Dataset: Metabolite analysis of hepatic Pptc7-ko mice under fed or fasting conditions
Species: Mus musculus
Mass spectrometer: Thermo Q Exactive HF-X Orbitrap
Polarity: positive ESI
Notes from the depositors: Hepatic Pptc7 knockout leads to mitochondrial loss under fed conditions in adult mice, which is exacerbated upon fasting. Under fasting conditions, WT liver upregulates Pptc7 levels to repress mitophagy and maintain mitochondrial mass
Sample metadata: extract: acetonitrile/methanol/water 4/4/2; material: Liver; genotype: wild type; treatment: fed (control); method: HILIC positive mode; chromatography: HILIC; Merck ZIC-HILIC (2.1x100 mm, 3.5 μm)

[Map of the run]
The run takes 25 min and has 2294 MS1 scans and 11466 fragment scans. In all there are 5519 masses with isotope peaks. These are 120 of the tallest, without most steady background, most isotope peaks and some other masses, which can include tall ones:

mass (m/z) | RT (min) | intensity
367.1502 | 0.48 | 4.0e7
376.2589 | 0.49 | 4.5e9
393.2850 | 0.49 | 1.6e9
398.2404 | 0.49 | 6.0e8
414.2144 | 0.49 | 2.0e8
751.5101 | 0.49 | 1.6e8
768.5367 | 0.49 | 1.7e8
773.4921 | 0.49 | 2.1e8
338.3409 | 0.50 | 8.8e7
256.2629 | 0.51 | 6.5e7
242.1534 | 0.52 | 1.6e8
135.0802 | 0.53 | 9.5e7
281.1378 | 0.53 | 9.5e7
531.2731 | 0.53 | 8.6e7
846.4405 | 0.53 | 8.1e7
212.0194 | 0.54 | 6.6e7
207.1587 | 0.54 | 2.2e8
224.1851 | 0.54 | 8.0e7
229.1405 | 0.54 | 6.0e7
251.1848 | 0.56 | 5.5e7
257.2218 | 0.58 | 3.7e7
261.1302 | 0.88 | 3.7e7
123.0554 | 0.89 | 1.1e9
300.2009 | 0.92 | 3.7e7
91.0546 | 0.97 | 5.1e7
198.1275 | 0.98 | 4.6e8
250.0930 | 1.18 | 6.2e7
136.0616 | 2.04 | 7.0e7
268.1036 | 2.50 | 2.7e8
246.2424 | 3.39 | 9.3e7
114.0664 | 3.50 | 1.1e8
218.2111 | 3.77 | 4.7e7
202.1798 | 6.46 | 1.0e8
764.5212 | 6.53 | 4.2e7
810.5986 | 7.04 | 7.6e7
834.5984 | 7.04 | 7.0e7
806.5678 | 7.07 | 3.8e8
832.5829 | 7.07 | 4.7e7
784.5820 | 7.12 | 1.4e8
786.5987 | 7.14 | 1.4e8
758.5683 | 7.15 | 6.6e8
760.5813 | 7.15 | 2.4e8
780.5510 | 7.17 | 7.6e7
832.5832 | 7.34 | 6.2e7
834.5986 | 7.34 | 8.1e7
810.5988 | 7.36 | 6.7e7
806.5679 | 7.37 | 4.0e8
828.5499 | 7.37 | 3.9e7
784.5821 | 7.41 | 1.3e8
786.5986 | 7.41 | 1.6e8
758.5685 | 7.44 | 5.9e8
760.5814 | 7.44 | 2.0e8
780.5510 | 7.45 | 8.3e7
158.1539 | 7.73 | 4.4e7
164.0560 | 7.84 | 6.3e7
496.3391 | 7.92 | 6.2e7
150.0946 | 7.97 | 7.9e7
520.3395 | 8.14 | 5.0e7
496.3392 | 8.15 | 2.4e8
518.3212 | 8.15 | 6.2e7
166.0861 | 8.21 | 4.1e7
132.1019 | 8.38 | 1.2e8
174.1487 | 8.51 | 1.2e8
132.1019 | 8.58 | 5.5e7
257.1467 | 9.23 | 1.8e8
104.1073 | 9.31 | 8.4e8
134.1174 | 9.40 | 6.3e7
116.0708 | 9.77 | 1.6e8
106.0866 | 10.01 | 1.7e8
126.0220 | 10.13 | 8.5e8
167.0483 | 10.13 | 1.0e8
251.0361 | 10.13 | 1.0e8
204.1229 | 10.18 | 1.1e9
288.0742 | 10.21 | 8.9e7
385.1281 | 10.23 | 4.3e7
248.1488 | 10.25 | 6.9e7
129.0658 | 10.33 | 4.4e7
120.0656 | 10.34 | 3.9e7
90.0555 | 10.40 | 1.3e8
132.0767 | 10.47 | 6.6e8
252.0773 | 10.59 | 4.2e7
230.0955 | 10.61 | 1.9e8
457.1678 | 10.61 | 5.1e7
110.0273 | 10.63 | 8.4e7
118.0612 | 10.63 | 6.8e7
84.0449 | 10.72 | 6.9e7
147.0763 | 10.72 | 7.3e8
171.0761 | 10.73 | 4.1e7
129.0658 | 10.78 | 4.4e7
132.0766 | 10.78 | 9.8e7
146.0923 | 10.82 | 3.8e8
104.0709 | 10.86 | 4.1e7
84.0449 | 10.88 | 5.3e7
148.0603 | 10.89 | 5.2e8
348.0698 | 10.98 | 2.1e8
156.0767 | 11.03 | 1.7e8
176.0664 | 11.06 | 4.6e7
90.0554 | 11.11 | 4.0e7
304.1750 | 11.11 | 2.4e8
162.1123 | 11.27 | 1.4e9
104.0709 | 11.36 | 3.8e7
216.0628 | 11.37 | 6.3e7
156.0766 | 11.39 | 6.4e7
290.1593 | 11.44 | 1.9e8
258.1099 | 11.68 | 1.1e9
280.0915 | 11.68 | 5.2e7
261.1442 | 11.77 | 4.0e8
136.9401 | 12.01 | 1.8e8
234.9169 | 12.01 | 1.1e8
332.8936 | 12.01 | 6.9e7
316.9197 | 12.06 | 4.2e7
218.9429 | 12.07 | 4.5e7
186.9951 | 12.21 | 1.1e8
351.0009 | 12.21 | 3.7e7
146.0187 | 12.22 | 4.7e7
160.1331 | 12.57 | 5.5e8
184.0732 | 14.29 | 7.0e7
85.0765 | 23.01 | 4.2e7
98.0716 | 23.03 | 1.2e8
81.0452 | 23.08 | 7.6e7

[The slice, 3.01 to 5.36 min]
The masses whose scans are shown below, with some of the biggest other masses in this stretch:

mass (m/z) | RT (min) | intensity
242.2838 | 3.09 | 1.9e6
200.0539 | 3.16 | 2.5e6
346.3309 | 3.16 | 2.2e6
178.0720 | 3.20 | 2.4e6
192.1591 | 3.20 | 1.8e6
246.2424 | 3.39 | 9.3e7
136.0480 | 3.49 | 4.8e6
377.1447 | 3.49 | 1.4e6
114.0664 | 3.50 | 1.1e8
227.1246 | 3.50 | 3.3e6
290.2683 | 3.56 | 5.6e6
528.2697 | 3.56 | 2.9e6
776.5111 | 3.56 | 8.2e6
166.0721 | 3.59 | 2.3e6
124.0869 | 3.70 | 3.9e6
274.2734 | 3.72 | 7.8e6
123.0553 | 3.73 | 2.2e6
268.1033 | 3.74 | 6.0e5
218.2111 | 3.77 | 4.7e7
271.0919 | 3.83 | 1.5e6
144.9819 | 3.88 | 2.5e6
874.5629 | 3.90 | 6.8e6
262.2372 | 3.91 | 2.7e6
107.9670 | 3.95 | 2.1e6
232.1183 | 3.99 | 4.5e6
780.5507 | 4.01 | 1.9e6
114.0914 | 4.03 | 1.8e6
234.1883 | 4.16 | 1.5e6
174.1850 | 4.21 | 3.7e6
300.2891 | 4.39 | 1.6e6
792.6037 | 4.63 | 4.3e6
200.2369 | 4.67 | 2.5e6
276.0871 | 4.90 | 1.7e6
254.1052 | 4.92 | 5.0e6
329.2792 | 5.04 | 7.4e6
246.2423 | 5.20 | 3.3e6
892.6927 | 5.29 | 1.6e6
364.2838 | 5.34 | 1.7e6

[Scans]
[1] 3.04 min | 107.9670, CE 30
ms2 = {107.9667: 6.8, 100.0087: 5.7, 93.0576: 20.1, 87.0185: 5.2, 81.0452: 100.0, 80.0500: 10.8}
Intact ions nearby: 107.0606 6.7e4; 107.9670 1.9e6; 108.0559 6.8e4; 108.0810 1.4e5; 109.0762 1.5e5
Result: No formula scored well. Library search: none.

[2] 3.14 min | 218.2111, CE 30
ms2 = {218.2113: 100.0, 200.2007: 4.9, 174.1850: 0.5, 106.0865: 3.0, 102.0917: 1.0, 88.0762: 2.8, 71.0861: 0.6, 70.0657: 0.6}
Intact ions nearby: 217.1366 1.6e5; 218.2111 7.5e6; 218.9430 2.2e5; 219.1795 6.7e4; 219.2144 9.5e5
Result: Tentatively 2-[2-hydroxyethyl(octyl)amino]ethanol, CCCCCCCCN(CCO)CCO (C12H27NO2, [M+H]+). Likely class: Organonitrogen compounds.
Structure candidates, most likely first: 2-[2-hydroxyethyl(octyl)amino]ethanol, CCCCCCCCN(CCO)CCO as [M+H]+, p=0.58; Dodecanoic acid, CCCCCCCCCCCC(=O)O as [M+NH4]+, p=0.07; none of these, p=0.35
Peaks: 218.2113 = precursor; 200.2007 = C12H26NO+ loss of H2O; 174.1850 = C10H24NO+ loss of C2H4O; 106.0865 = C4H12NO2+; 102.0917 = C5H12NO+; 88.0762 = C4H10NO+; 71.0861 = C5H11+; 70.0657 = C4H8N+

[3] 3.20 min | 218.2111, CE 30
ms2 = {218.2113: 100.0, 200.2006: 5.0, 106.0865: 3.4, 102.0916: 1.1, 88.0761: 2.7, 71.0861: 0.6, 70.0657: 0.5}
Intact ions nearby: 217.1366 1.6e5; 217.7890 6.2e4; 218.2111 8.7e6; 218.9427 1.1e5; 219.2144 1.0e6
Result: Tentatively 2-[2-hydroxyethyl(octyl)amino]ethanol, CCCCCCCCN(CCO)CCO (C12H27NO2, [M+H]+). Likely class: Organonitrogen compounds.
Structure candidates, most likely first: 2-[2-hydroxyethyl(octyl)amino]ethanol, CCCCCCCCN(CCO)CCO as [M+H]+, p=0.57; Dodecanoic acid, CCCCCCCCCCCC(=O)O as [M+NH4]+, p=0.07; none of these, p=0.36
Peaks: 218.2113 = precursor; 200.2006 = C12H26NO+ loss of H2O; 106.0865 = C4H12NO2+; 102.0916 = C5H12NO+; 88.0761 = C4H10NO+; 71.0861 = C5H11+; 70.0657 = C4H8N+

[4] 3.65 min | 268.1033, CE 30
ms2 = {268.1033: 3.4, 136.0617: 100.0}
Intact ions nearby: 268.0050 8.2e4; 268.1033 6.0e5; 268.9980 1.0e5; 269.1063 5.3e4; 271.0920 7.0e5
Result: Best ion formula, uncertain: C10H14N5O4+.
Structure candidates for C10H13N5O4 [M+H]+, most likely first: Adenosine, Nc1ncnc2c1ncn2C1OC(CO)C(O)C1O, p=0.27; 2-(hydroxymethyl)-5-(2-imino-1H-purin-9-yl)oxolane-3,4-diol, N=c1nc2c(c[nH]1)ncn2C1OC(CO)C(O)C1O, p=0.05; none of these, p=0.68
Peaks: 268.1033 = precursor; 136.0617 = C5H6N5+

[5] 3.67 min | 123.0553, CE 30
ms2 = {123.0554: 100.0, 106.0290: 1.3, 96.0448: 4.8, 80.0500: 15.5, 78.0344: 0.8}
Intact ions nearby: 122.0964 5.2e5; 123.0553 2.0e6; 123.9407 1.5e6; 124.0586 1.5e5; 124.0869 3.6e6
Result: Likely Nicotinamide, NC(=O)c1cccnc1 or a close isomer (C6H6N2O, [M+H]+). Likely class: Pyridines and derivatives.
Structure candidates for C6H6N2O [M+H]+, most likely first: Nicotinamide, NC(=O)c1cccnc1, p=0.45; none of these, p=0.55
Peaks: 123.0554 = precursor; 106.0290 = C6H4NO+ loss of NH3; 96.0448 = C5H6NO+ loss of HCN; 80.0500 = C5H6N+ loss of HNCO; 78.0344 = C5H4N+ loss of CH3NO

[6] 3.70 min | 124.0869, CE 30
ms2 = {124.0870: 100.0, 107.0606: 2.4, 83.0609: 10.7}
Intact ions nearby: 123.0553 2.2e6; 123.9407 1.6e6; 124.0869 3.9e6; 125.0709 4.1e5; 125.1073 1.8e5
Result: The ion is C6H10N3+. This scan alone may not settle the call.
Peaks: 124.0870 = precursor; 107.0606 = C6H7N2+ loss of NH3; 83.0609 = C4H7N2+ loss of C2H3N

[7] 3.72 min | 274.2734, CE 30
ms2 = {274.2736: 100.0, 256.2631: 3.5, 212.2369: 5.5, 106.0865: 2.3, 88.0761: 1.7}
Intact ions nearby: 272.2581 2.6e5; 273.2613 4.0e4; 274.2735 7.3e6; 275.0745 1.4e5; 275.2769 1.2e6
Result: Ion C16H36NO2+, likely [M+H]+ of C16H35NO2; structure open.
Structure candidates for C16H35NO2 [M+H]+, most likely first: Lauryldiethanolamine, CCCCCCCCCCCCN(CCO)CCO, p=0.32; none of these, p=0.68
Peaks: 274.2736 = precursor; 256.2631 = C16H34NO+ loss of H2O; 212.2369 = C14H30N+ loss of C2H6O2; 106.0865 = C4H12NO2+; 88.0761 = C4H10NO+

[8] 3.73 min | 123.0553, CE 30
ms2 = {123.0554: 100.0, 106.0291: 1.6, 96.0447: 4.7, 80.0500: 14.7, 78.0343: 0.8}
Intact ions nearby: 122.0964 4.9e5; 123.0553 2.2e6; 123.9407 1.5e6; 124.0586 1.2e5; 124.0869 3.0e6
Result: Likely Nicotinamide, NC(=O)c1cccnc1 or a close isomer (C6H6N2O, [M+H]+). Likely class: Pyridines and derivatives.
Structure candidates for C6H6N2O [M+H]+, most likely first: Nicotinamide, NC(=O)c1cccnc1, p=0.45; none of these, p=0.55
Peaks: 123.0554 = precursor; 106.0291 = C6H4NO+ loss of NH3; 96.0447 = C5H6NO+ loss of HCN; 80.0500 = C5H6N+ loss of HNCO; 78.0343 = C5H4N+ loss of CH3NO

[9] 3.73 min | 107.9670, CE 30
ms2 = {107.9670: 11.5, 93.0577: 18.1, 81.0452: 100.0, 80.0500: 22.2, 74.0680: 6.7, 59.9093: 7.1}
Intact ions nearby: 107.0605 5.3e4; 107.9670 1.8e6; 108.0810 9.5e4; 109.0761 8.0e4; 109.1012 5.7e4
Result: No formula scored well. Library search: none.

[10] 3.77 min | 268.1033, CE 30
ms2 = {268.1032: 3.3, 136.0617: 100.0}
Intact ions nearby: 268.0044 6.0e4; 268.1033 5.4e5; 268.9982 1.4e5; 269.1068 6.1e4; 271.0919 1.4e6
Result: Best ion formula, uncertain: C10H14N5O4+.
Structure candidates for C10H13N5O4 [M+H]+, most likely first: 2-(hydroxymethyl)-5-(2-imino-1H-purin-9-yl)oxolane-3,4-diol, N=c1nc2c(c[nH]1)ncn2C1OC(CO)C(O)C1O, p=0.11; Adenosine, Nc1ncnc2c1ncn2C1OC(CO)C(O)C1O, p=0.07; Nc1nncc2c1ncn2C1OC(CO)C(O)C1O, p=0.04; none of these, p=0.78
Peaks: 268.1032 = precursor; 136.0617 = C5H6N5+

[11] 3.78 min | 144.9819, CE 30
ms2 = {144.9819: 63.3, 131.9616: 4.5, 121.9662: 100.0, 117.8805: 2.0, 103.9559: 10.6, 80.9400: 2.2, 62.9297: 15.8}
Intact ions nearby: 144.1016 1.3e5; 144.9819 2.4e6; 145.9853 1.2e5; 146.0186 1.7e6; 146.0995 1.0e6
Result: Likely inorganic or metal-containing ion.

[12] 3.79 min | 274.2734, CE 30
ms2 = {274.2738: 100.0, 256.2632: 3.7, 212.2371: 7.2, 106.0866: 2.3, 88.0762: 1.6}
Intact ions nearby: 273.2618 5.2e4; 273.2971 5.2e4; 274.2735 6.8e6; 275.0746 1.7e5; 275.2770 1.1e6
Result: Tentatively Lauryldiethanolamine, CCCCCCCCCCCCN(CCO)CCO or a related isomer (C16H35NO2, [M+H]+). Likely class: Organonitrogen compounds.
Peaks: 274.2738 = precursor; 256.2632 = C16H34NO+ loss of H2O; 212.2371 = C14H30N+ loss of C2H6O2; 106.0866 = C4H12NO2+; 88.0762 = C4H10NO+

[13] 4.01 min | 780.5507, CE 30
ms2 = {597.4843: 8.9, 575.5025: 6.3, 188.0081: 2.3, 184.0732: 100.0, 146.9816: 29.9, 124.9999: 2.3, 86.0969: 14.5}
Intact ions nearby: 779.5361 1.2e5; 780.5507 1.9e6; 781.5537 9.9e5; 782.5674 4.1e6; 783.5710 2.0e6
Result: The ion is C42H80NNaO8P+. Likely class: Glycerophospholipids. This ion alone may not settle the call.
Peaks: 146.9816 = C2H5NaO4P+; 86.0969 = C5H12N+

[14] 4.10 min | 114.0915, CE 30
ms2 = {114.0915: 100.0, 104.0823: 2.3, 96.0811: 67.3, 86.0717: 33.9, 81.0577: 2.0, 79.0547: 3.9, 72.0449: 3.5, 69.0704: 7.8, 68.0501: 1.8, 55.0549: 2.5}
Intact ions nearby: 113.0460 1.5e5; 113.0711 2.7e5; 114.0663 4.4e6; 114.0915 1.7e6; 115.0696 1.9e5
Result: Ion C6H12NO+, likely [M+H]+ of C6H11NO; structure open.
Structure candidates for C6H11NO [M+H]+, most likely first: 1-amino-4-methylpent-3-en-2-one, CC(C)=CC(=O)CN, p=0.44; 1-amino-3-methylpent-3-en-2-one, CC=C(C)C(=O)CN, p=0.10; 3-iminohexan-2-one, CCCC(=N)C(C)=O, p=0.06; 1-(prop-2-enylamino)propan-2-one, C=CCNCC(C)=O, p=0.06; 2-Acetylpyrrolidine, CC(=O)C1CCCN1, p=0.04; none of these, p=0.30
Peaks: 114.0915 = precursor; 96.0811 = C6H10N+ loss of H2O; 79.0547 = C6H7+ loss of H2O + NH3; 72.0449 = C3H6NO+ loss of C3H6; 69.0704 = C5H9+ loss of CH3NO

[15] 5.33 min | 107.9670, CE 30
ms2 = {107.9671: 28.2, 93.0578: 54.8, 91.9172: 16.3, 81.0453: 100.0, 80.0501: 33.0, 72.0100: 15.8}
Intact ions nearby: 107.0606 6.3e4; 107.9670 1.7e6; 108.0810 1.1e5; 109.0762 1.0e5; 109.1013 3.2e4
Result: No formula scored well. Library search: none.

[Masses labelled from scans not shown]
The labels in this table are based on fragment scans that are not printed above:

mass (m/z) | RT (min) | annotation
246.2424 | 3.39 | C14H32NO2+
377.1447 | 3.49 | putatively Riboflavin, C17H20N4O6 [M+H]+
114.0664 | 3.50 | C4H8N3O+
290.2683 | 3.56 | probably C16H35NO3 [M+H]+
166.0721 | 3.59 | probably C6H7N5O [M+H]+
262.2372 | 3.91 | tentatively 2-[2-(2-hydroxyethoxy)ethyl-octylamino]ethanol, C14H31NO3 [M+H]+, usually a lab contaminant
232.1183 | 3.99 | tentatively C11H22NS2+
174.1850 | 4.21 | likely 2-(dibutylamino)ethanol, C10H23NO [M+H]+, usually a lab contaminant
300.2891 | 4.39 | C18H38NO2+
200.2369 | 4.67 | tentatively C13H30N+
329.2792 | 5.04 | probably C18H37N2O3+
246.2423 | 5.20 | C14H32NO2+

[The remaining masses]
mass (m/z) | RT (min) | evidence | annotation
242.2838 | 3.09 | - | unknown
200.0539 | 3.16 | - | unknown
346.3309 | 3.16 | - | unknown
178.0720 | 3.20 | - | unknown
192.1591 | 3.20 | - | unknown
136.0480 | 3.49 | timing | probably [M+Na]+ of the molecule that gives 114.0664 (C4H7N3O)
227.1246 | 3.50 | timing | probably [2M+H]+ of the molecule that gives 114.0664 (C4H7N3O)
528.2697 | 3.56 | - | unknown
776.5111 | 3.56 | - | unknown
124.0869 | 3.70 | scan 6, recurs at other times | probably C6H10N3+ (perhaps background, or a peak's tail)
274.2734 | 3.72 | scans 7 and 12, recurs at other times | tentatively Lauryldiethanolamine or an isomer, C16H35NO2 [M+H]+, usually a lab contaminant (perhaps background, or a peak's tail)
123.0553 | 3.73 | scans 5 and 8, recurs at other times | likely Nicotinamide or an isomer, C6H6N2O [M+H]+ (perhaps background, or a peak's tail)
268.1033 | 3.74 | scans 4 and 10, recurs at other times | tentatively C10H14N5O4+ (perhaps background, or a peak's tail)
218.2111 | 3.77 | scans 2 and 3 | tentatively 2-[2-hydroxyethyl(octyl)amino]ethanol, C12H27NO2 [M+H]+, usually a lab contaminant
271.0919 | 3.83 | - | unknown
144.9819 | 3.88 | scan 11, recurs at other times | probably an inorganic or metal-containing ion (perhaps background, or a peak's tail)
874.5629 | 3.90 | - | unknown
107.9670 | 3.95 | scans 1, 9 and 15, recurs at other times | unknown (perhaps background, or a peak's tail)
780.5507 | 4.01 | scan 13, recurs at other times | probably C42H80NNaO8P+ (perhaps background, or a peak's tail)
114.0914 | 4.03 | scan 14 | probably C6H11NO [M+H]+
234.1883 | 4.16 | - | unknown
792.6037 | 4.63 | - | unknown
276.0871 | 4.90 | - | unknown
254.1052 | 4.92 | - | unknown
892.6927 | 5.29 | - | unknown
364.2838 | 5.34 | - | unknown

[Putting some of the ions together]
- At 3.50 min, 3 masses probably come from one molecule, C4H7N3O: 114.0664 [M+H]+, 136.0480 [M+Na]+ and 227.1246 [2M+H]+.